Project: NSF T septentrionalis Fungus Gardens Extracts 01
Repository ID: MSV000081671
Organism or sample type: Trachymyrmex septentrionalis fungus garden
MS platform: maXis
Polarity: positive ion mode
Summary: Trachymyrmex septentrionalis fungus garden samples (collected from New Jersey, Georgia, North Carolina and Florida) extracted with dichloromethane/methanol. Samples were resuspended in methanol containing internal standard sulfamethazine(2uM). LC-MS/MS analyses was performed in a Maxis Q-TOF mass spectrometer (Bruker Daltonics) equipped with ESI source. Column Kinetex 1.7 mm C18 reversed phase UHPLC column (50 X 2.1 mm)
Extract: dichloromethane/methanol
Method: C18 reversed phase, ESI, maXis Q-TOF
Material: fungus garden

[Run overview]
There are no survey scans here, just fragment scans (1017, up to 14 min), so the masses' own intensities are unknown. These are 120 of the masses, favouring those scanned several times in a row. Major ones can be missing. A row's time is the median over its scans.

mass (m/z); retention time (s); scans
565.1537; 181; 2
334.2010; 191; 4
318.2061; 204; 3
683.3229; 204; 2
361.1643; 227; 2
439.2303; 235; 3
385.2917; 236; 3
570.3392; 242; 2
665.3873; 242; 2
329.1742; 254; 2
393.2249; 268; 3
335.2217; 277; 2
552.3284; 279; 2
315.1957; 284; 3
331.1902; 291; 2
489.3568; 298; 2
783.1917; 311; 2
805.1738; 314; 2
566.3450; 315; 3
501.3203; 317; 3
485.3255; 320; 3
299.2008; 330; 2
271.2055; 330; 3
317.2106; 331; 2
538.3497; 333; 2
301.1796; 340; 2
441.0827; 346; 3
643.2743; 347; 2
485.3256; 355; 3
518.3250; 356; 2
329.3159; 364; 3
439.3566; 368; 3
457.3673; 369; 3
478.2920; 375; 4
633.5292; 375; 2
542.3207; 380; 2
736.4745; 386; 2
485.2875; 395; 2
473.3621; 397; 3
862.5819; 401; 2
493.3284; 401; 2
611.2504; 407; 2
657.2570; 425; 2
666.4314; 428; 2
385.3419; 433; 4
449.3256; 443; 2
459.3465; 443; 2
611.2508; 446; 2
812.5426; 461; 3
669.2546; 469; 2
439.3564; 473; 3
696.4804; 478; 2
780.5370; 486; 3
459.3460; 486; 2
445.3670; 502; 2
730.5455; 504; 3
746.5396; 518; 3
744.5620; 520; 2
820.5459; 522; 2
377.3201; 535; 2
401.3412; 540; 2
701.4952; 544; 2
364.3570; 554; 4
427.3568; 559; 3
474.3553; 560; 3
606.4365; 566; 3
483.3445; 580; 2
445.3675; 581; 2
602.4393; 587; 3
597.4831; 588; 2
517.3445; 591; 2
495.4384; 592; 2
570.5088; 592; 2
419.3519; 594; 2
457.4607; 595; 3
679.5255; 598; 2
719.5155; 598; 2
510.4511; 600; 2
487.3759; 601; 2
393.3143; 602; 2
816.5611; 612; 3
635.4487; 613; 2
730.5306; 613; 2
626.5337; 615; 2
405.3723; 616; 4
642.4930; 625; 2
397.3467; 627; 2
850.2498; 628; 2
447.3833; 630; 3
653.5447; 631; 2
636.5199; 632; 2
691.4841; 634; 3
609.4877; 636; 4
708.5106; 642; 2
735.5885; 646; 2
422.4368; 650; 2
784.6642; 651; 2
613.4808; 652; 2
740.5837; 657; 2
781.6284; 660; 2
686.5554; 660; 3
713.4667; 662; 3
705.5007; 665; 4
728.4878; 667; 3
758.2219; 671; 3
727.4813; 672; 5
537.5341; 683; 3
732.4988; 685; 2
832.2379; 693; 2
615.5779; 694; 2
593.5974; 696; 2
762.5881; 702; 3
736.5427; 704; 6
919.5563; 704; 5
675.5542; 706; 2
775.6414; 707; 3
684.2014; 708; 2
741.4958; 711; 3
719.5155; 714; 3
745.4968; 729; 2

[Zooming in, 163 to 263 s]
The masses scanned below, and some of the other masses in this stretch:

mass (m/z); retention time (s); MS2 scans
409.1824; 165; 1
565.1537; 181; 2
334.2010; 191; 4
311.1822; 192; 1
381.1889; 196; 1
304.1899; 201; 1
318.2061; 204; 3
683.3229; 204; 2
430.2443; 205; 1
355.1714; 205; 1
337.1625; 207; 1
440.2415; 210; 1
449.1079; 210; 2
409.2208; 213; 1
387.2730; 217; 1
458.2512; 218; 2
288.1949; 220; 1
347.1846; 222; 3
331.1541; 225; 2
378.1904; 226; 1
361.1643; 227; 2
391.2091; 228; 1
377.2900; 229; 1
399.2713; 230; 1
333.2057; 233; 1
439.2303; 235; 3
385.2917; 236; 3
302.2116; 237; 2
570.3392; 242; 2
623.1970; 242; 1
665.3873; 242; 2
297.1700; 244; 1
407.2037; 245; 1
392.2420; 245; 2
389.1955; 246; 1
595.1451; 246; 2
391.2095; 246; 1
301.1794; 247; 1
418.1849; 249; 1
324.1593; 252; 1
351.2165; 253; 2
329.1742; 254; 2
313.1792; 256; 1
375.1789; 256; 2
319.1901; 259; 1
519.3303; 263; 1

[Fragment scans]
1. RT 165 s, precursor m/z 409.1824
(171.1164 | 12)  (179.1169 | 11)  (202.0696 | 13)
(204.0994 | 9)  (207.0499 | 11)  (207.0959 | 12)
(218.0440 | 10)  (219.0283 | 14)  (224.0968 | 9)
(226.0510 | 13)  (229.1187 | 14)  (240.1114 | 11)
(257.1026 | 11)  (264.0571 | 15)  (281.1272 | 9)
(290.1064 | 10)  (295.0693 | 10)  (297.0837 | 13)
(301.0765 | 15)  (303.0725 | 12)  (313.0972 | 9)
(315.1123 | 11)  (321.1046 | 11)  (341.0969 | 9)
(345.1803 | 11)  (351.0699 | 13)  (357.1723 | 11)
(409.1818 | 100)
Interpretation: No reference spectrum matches. Formula: undetermined. Precursor loses C6H12O6 to 229.1187.

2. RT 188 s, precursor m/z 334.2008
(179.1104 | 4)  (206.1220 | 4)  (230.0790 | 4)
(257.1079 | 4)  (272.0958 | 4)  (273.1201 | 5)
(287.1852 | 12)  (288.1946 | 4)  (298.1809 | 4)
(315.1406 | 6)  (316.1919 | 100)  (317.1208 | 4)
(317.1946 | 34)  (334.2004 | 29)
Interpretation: C19H28NO4+; most likely C19H27NO4 as [M+H]+. No structure assigned.
Peaks: 334.2004 C19H28NO4+ (precursor); 316.1919 C19H26NO3+ loss of H2O; 298.1809 C19H24NO2+ loss of 2 H2O; 288.1946 C18H26NO2+ loss of CH2O2
Ranked candidates for C19H27NO4 [M+H]+: Drotebanol, COc1ccc2c(c1OC)C13CCN(C)C(C2)C1(O)CCC(O)C3 (0.50); Methiosetin, CC(O)C1C(=O)C(=C(O)C2C(C)C=CC3CCCCC32)C(=O)N1C (0.10); other (0.40)

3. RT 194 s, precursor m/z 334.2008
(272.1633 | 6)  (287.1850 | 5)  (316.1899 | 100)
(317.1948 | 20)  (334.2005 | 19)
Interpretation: C19H28NO4+; most likely C19H27NO4 as [M+H]+. No structure assigned.
Peaks: 334.2005 C19H28NO4+ (precursor); 316.1899 C19H26NO3+ loss of H2O; 272.1633 C17H22NO2+ loss of C2H6O2
Ranked candidates for C19H27NO4 [M+H]+: Drotebanol, COc1ccc2c(c1OC)C13CCN(C)C(C2)C1(O)CCC(O)C3 (0.50); COc1cc2c(cc1OC)C1CC(=O)C(CC(C)(C)O)CN1CC2 (0.04); other (0.46)

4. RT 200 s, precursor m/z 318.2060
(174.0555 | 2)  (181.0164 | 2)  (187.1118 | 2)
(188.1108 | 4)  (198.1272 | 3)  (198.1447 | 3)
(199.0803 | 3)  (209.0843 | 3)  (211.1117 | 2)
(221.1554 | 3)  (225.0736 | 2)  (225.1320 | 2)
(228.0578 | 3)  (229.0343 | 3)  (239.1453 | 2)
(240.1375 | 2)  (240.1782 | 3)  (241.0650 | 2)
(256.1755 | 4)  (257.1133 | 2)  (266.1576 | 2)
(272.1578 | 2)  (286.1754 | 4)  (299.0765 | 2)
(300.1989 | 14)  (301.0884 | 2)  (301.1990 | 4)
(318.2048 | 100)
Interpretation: Tentative composition C19H28NO3+.

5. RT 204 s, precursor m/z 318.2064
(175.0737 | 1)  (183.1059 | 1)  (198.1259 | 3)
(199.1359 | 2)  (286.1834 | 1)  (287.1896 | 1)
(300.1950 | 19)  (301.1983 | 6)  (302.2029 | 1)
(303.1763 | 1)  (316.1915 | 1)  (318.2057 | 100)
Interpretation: Composition C19H28NO3+; not identified further. This scan alone may not settle the call.
Peaks: 318.2057 C19H28NO3+ (precursor); 300.1950 C19H26NO2+ loss of H2O

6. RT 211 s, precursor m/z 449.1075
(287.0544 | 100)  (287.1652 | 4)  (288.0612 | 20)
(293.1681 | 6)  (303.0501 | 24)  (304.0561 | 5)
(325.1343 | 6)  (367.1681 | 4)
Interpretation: Composition C21H21O11+; not identified further. Likely class: Flavonoids.
Peaks: 303.0501 C15H11O7+; 288.0612 C15H12O6+•; 287.0544 C15H11O6+

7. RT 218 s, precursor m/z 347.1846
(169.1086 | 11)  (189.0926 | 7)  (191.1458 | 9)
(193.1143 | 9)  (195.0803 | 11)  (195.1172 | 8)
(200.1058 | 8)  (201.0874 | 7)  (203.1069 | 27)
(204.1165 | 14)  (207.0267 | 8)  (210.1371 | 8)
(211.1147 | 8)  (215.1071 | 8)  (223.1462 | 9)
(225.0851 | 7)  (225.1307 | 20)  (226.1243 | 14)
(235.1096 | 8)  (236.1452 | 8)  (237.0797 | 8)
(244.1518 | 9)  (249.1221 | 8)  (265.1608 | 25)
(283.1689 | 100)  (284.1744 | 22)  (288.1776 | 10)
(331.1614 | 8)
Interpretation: Composition C20H27O5+; not identified further.
Peaks: 283.1689 C19H23O2+ loss of CH2O2 + H2O; 215.1071 C14H15O2+; 203.1069 C13H15O2+; 195.1172 C15H15+

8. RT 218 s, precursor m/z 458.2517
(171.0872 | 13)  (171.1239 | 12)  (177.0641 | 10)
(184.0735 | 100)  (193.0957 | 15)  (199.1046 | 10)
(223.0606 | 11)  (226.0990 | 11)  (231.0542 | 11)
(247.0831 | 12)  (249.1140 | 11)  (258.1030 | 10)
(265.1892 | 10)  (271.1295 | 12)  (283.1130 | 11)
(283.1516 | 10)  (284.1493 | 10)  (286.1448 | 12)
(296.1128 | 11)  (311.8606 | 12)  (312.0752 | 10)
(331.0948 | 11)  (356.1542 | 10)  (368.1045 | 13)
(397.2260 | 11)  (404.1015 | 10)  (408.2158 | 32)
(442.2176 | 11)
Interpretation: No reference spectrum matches. Formula: undetermined.

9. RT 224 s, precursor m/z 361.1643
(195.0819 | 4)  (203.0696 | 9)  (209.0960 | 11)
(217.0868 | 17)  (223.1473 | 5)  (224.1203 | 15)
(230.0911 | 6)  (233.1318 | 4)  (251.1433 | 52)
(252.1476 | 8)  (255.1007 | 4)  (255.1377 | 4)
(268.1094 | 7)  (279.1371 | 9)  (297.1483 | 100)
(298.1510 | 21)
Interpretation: C20H25O6+; most likely C20H24O6 as [M+H]+. No structure assigned.
Peaks: 297.1483 C19H21O3+ loss of CH2O2 + H2O; 279.1371 C19H19O2+; 255.1377 C17H19O2+; 255.1007 C16H15O3+; 251.1433 C18H19O+; 233.1318 C18H17+; 224.1203 C16H16O+•; 223.1473 C17H19+; 209.0960 C15H13O+; 203.0696 C12H11O3+

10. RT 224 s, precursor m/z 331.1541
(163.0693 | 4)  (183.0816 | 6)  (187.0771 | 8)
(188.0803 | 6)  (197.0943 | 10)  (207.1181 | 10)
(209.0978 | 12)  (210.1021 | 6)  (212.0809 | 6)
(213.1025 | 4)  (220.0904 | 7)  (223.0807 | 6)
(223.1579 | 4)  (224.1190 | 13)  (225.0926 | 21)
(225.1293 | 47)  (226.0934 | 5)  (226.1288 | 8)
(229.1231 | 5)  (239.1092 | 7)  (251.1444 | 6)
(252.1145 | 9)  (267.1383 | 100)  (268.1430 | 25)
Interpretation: Composition C19H23O5+; not identified further. This scan alone may not settle the call.
Peaks: 267.1383 C18H19O2+ loss of CH2O2 + H2O; 229.1231 C15H17O2+; 224.1190 C16H16O+•

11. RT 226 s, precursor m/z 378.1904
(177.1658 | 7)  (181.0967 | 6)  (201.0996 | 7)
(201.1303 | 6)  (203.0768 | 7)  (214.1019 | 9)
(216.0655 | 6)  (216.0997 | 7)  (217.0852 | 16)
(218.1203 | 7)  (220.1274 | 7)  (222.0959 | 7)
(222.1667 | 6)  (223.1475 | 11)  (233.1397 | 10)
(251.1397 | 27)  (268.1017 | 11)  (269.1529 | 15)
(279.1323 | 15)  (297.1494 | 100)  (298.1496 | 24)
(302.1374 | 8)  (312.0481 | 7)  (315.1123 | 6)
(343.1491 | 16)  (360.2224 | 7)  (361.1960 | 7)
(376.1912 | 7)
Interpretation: Appears at about the same time as scan 9, and the two masses fit one molecule, C20H24O6, as [M+H]+ there and [M+NH4]+ here. So this ion is probably C20H28NO6+.
Peaks: 302.1374 C17H20NO4+ loss of C3H8O2; 297.1494 C19H21O3+; 269.1529 C18H21O2+; 223.1475 C17H19+; 217.0852 C13H13O3+; 216.0655 C12H10NO3+

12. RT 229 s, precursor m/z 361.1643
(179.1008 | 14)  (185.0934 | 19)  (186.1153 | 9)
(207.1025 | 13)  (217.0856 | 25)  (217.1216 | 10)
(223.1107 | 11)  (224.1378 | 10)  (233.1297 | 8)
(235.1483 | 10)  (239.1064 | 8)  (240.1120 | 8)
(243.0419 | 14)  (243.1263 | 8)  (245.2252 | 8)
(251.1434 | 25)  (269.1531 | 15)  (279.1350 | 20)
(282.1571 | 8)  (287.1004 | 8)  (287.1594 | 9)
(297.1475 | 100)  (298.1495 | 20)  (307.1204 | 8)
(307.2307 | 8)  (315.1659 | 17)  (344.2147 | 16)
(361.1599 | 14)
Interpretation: Composition C20H25O6+; not identified further.
Peaks: 361.1599 C20H25O6+ (precursor); 297.1475 C19H21O3+ loss of CH2O2 + H2O; 269.1531 C18H21O2+ loss of C2H4O4; 251.1434 C18H19O+; 239.1064 C16H15O2+; 235.1483 C18H19+; 223.1107 C16H15O+; 217.1216 C14H17O2+; 217.0856 C13H13O3+

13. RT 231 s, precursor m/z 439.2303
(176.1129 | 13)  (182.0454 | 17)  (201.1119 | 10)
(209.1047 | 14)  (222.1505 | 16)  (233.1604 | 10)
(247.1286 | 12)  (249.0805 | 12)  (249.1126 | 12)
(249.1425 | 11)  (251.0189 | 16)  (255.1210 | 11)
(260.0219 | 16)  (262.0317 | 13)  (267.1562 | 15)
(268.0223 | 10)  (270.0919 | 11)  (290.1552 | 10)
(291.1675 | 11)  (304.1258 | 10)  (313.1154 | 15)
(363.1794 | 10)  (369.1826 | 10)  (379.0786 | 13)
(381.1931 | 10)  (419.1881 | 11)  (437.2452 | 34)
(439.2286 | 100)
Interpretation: Tentative composition C21H36NaO8+. This scan alone may not settle the call. Some main peaks are unassigned, so the spectrum may be mixed.

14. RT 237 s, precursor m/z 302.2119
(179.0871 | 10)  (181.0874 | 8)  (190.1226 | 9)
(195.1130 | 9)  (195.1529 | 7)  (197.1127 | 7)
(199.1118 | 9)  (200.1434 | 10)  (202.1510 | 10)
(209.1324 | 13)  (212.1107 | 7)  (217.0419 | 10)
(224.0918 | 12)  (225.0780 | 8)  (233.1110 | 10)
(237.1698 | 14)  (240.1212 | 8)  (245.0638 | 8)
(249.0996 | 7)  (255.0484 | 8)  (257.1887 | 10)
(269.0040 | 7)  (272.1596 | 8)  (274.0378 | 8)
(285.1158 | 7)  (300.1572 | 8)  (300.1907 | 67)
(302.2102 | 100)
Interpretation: Tentative composition C19H28NO2+. This scan alone may not settle the call.

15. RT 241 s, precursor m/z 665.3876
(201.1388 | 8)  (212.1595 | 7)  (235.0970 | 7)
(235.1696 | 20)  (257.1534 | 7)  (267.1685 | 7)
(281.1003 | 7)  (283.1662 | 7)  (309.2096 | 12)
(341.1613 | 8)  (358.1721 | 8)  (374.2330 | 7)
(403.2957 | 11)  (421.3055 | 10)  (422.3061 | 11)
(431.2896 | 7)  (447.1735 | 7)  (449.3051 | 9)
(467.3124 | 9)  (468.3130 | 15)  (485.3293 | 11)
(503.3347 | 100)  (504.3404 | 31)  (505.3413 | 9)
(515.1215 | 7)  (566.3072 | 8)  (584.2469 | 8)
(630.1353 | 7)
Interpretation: Tentative composition C36H57O11+. This scan alone may not settle the call.
Peaks: 503.3347 C30H47O6+; 485.3293 C23H49O10+; 257.1534 C17H21O2+; 235.1696 C15H23O2+; 235.0970 C13H15O4+
Ranked candidates for C36H56O11 [M+H]+: CC1CCC2(C(=O)OC3OC(CO)C(O)C(O)C3O)CCC3(C)C(=CCC4C5(C)CC(O)C(O)C(C)(C=O)C5CCC43C)C2C1(C)O (0.09); CC1(C)CCC2(C(=O)OC3OC(CO)C(O)C(O)C3O)CCC3(C)C(=CCC4C5(C)CC(O)C(O)C(C)(C=O)C5CCC43C)C2C1O (0.03); other (0.88)

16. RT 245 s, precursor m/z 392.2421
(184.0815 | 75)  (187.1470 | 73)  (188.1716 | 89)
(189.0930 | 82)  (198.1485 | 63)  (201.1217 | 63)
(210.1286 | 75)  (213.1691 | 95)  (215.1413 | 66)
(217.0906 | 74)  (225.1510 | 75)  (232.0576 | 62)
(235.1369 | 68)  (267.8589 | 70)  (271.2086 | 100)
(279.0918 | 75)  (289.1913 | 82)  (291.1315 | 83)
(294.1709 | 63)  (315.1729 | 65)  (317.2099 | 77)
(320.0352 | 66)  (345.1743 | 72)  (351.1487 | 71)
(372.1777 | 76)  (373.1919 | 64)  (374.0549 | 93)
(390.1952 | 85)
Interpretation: Tentative composition C22H34NO5+. Some main peaks are unassigned, so the spectrum may be mixed.

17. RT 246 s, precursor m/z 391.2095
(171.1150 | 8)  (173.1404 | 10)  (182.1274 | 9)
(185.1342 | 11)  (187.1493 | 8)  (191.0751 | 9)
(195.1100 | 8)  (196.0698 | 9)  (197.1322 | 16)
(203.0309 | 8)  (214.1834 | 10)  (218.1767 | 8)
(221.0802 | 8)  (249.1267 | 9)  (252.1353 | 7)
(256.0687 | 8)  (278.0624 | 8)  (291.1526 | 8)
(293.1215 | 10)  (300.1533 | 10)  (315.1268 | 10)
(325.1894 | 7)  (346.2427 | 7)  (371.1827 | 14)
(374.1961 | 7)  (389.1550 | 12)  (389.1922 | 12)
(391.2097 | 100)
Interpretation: Tentative composition C20H32NaO6+. This scan alone may not settle the call.

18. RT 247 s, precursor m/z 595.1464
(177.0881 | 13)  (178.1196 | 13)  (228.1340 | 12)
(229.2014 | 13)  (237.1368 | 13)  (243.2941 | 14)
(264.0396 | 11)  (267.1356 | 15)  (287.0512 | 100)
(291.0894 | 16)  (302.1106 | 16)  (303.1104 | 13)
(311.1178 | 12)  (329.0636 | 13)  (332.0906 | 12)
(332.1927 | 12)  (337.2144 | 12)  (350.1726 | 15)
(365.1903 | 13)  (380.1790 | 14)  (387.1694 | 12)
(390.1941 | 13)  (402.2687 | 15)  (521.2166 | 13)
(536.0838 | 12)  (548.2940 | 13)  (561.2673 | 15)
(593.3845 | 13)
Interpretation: Composition C30H27O13+; not identified further. This scan alone may not settle the call.

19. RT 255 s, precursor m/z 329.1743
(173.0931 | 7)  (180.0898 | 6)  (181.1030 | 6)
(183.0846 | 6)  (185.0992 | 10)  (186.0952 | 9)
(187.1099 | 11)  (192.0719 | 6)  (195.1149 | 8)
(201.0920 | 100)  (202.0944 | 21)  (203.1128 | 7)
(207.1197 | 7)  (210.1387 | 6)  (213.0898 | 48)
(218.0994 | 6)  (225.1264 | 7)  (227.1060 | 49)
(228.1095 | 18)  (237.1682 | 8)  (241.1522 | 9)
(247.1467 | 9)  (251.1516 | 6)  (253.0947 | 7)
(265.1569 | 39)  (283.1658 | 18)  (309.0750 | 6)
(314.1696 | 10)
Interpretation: C20H25O4+; most likely C20H24O4 as [M+H]+. No structure assigned.

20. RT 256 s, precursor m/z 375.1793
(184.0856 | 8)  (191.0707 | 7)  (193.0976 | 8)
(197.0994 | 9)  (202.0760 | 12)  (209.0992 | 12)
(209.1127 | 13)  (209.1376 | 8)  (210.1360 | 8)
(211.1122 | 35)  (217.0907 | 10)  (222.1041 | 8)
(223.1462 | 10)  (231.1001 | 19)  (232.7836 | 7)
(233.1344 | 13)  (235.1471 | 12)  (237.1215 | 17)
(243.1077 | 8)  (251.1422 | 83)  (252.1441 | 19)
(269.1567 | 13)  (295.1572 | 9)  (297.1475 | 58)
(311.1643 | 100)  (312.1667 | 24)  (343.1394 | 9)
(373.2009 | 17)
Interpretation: Composition C21H27O6+; not identified further.
Peaks: 311.1643 C20H23O3+ loss of CH2O2 + H2O; 297.1475 C19H21O3+ loss of C2H6O3; 251.1422 C18H19O+; 235.1471 C18H19+; 211.1122 C15H15O+; 209.1376 C9H21O5+; 191.0707 C11H11O3+

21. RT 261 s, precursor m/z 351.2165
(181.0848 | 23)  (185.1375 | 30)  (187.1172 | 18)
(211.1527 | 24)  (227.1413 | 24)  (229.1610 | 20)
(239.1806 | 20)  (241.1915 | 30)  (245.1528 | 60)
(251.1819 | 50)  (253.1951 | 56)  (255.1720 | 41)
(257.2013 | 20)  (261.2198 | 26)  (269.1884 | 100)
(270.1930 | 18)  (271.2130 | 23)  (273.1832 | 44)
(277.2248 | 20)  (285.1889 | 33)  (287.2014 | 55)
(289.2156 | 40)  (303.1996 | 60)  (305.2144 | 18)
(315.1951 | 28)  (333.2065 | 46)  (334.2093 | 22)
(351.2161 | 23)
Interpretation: Composition C20H31O5+; not identified further.

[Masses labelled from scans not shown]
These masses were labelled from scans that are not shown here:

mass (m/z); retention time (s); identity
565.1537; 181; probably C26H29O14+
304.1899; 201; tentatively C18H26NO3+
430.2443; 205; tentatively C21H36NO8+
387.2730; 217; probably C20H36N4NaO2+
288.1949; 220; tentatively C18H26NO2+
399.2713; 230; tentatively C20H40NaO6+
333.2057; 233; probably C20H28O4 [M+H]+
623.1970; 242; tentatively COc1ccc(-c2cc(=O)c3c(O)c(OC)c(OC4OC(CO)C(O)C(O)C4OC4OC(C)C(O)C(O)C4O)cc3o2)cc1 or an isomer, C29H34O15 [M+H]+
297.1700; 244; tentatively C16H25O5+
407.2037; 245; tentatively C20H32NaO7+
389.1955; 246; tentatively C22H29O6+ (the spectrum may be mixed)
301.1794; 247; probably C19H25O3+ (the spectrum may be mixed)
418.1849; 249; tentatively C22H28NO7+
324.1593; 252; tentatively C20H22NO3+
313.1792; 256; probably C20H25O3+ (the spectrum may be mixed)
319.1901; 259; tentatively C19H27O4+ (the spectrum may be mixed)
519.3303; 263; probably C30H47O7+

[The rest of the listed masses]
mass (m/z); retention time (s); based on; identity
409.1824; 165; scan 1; no label
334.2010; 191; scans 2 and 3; probably C19H27NO4 [M+H]+
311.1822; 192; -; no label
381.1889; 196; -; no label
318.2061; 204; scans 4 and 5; tentatively C19H28NO3+
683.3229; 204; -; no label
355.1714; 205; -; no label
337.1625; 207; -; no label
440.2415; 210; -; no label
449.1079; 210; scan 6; C21H21O11+
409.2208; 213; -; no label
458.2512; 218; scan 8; no label
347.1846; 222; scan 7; C20H27O5+
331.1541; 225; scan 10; probably C19H23O5+
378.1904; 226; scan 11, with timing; probably [M+NH4]+ of the molecule that gives 361.1643 (C20H24O6)
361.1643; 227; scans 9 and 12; probably C20H24O6 [M+H]+
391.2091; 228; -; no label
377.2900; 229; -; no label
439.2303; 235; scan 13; tentatively C21H36NaO8+ (the spectrum may be mixed)
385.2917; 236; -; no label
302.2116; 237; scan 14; tentatively C19H28NO2+
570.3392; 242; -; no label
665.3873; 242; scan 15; tentatively C36H57O11+
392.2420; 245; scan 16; tentatively C22H34NO5+ (the spectrum may be mixed)
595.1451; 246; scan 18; probably C30H27O13+
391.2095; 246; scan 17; tentatively C20H32NaO6+
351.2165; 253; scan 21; probably C20H31O5+
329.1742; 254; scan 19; probably C20H24O4 [M+H]+
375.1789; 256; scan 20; C21H27O6+

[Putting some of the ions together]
- At 227 s, 2 masses probably come from one molecule, C20H24O6: 361.1643 [M+H]+ and 378.1904 [M+NH4]+.